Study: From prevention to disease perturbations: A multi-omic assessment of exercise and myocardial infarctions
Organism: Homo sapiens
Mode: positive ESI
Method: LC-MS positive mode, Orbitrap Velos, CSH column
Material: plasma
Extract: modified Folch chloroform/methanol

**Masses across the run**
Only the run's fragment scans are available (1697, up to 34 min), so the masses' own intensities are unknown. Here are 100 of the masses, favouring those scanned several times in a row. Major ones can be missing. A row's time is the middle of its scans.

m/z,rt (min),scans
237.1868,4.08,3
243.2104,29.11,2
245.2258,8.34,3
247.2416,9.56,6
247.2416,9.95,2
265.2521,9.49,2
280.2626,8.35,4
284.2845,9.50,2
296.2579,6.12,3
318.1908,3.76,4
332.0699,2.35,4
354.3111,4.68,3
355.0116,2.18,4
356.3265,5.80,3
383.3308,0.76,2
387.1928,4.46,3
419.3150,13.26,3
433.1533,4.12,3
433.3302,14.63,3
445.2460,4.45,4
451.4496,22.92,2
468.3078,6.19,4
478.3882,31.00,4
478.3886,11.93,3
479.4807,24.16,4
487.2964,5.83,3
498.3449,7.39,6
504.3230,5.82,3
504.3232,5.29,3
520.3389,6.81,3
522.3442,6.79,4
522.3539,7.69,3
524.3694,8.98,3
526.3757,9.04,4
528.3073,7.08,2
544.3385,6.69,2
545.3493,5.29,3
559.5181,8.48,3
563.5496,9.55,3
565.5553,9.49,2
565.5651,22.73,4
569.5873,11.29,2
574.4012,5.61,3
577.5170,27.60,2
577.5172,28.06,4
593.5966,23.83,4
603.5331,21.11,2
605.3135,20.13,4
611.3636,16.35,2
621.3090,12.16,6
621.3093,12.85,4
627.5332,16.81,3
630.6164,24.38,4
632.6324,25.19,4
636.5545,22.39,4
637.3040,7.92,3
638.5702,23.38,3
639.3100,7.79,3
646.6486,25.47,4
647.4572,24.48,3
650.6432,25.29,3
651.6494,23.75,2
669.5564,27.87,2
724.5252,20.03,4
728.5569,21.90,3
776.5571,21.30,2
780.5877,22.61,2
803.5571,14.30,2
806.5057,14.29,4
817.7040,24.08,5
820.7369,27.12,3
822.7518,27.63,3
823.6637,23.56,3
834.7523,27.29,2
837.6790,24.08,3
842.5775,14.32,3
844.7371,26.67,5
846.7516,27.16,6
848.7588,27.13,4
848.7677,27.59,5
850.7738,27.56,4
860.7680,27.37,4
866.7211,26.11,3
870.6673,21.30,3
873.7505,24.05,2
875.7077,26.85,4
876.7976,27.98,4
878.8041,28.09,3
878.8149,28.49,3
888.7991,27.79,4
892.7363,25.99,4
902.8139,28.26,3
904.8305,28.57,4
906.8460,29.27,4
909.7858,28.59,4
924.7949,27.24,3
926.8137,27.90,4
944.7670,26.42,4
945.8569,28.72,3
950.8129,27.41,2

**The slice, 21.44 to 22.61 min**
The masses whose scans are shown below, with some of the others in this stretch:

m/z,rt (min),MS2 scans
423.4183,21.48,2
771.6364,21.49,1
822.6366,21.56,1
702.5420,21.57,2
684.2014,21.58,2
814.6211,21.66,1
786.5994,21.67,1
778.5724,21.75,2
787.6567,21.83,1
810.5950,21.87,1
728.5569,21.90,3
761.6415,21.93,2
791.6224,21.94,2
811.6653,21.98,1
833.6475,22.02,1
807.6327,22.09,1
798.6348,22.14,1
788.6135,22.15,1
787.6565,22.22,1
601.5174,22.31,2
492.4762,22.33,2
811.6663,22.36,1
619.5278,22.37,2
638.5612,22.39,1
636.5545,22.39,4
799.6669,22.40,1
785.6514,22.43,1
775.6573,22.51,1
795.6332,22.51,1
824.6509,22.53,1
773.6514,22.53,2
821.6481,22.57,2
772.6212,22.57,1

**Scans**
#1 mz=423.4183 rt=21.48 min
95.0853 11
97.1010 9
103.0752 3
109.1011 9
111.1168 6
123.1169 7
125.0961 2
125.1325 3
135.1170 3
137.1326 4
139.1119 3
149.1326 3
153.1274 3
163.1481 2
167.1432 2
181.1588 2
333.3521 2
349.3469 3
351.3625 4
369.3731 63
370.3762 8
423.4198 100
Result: Ranked ion formulas (unconfirmed): C28H55O2+ 0.88. Top candidate: [M+H]+ of C28H54O2. Under C28H55O2+: peaks explained: 369.3731 C24H49O2+, 123.1169 C9H15+, 111.1168 C8H15+, 109.1011 C8H13+, 97.1010 C7H13+, 95.0853 C7H11+.

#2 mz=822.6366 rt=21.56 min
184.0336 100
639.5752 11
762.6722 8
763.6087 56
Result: Ion formula probably C48H89NO7P+. This scan alone may not settle the call. Some main peaks are unassigned, so the spectrum may be mixed.

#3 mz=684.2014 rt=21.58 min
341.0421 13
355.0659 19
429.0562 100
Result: Likely siloxane background ion. This scan alone may not settle the call. (p = 0.93)

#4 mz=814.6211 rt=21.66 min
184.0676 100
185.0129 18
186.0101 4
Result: Ion formula probably C46H87NO8P+. What was isolated is the M+2 isotope of that ion.

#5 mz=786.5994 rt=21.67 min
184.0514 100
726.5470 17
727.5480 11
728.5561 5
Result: Ion formula probably C44H85NO8P+. (p = 0.73)

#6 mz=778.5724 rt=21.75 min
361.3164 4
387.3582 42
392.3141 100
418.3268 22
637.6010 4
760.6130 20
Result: Tentatively the lipid PE 40:4 (C45H82NO8P, [M+H-H2O]+). (p = 0.57)

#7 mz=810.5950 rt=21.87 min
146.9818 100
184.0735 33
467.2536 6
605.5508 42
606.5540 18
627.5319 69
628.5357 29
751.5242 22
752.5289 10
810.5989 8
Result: Neutral losses: C3H9N to 751.5242. Composition C44H86NNaO8P+; not identified further. This scan alone may not settle the call. (p = 0.92)

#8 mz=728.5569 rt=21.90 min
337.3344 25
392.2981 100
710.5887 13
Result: Composition C41H79NO7P+; not identified further.

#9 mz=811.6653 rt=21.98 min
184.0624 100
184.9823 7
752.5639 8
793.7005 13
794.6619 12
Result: C47H92N2O6P+; most likely C47H91N2O6P as [M+H]+. No structure assigned. This scan alone may not settle the call. (p = 0.75)

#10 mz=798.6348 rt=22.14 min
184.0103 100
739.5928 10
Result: Ion formula probably C46H89NO7P+. Some main peaks are unassigned, so the spectrum may be mixed.

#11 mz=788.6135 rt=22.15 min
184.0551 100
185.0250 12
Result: Composition C44H87NO8P+; not identified further. This scan alone may not settle the call. Some main peaks are unassigned, so the spectrum may be mixed.

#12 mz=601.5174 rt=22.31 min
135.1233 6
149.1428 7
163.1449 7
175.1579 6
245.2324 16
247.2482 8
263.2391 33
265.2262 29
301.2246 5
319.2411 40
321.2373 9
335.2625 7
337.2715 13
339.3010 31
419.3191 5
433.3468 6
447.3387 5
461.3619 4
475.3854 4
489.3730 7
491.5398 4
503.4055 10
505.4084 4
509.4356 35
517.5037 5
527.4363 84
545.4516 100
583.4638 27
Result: Ion formula probably C39H69O4+. This scan alone may not settle the call.

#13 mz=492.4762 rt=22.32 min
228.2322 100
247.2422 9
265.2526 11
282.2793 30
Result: C32H62NO2+; most likely C32H61NO2 as [M+H]+. No structure assigned. (p = 0.80). Likely class: Fatty Acyls.
Possible structures for C32H61NO2 [M+H]+ (probability): CCCCCCCCC=CCCCCCCCC(=O)NC(=O)CCCCCCCCCCCCC (in silico) (20%); not listed (80%)

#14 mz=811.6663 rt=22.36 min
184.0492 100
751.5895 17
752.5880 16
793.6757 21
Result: Probably SM 42:3;O2, C47H91N2O6P, as [M+H]+. This scan alone may not settle the call. (p = 0.75)

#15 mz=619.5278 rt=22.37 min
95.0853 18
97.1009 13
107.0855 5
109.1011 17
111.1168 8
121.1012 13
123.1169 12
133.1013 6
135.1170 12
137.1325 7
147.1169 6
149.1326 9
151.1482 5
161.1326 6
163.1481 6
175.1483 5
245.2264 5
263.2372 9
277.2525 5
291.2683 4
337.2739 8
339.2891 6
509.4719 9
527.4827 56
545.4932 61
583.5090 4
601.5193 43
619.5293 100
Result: Neutral losses: H2O to 601.5193. C39H71O5+; most likely C39H70O5 as [M+H]+. No structure assigned. (p = 0.85)

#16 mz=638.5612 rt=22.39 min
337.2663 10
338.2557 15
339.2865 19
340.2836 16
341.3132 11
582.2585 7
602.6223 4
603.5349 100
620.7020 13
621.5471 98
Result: Ion formula probably C39H74NO5+. What was isolated is the M+2 isotope of that ion.

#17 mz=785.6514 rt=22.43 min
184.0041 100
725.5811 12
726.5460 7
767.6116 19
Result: Probably SM 40:2;O2, C45H89N2O6P, as [M+H]+. This scan alone may not settle the call. (p = 0.74)

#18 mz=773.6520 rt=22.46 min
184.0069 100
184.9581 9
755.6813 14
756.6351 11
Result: Ion formula probably C44H90N2O6P+. This scan alone may not settle the call.

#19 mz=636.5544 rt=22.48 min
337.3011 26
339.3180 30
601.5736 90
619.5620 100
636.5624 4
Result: Elutes with scan 15, and the two masses fit one molecule, C39H70O5, as [M+H]+ there and [M+NH4]+ here. From this scan alone: Likely inorganic or metal-containing ion. (p = 0.80)

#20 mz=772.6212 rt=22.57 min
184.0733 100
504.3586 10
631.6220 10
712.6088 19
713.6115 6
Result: Lipid: PC O-36:2 (C44H86NO7P, [M+H]+).

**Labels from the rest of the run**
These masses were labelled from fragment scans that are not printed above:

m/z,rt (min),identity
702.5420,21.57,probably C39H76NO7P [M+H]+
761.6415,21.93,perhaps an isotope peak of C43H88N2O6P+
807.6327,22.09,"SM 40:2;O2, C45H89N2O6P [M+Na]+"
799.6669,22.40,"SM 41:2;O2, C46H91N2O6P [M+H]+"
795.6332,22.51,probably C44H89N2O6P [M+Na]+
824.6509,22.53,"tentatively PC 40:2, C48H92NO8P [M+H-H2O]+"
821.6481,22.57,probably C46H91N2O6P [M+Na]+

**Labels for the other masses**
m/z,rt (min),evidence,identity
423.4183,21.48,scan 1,unlabelled
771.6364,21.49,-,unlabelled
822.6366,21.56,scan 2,tentatively C48H89NO7P+ (the spectrum may be mixed)
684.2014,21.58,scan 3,probably a siloxane background ion
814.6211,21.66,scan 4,perhaps an isotope peak of C46H87NO8P+
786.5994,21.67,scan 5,tentatively C44H85NO8P+
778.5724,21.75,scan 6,"tentatively PE 40:4, C45H82NO8P [M+H-H2O]+"
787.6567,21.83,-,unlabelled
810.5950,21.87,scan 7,probably C44H86NNaO8P+
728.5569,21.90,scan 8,probably C41H79NO7P+
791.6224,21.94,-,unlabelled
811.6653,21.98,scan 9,probably C47H91N2O6P [M+H]+
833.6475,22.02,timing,probably [M+Na]+ of the molecule that gives 811.6653 (C47H91N2O6P)
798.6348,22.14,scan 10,tentatively C46H89NO7P+ (the spectrum may be mixed)
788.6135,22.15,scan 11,probably C44H87NO8P+ (the spectrum may be mixed)
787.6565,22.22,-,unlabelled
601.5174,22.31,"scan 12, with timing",probably [M+H-H2O]+ of the molecule that gives 619.5278 (C39H70O5)
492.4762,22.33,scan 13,probably C32H61NO2 [M+H]+
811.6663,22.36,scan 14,"likely SM 42:3;O2, C47H91N2O6P [M+H]+"
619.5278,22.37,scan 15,probably C39H70O5 [M+H]+
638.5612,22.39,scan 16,perhaps an isotope peak of C39H74NO5+
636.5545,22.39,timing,probably [M+NH4]+ of the molecule that gives 619.5278 (C39H70O5)
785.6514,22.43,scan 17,"likely SM 40:2;O2, C45H89N2O6P [M+H]+"
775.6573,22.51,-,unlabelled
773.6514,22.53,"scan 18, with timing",probably [M+H]+ of the molecule that gives 795.6332 (C44H89N2O6P)
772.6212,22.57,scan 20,"PC O-36:2, C44H86NO7P [M+H]+"

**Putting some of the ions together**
- At 21.98 min, 2 masses probably come from one molecule, C47H91N2O6P: 811.6653 [M+H]+ and 833.6475 [M+Na]+.
- At 22.37 min, 3 masses probably come from one molecule, C39H70O5: 619.5278 [M+H]+, 636.5545 [M+NH4]+ and 601.5174 [M+H-H2O]+.
- At 22.51 min, 2 masses probably come from one molecule, C44H89N2O6P: 795.6332 [M+Na]+ and 773.6514 [M+H]+.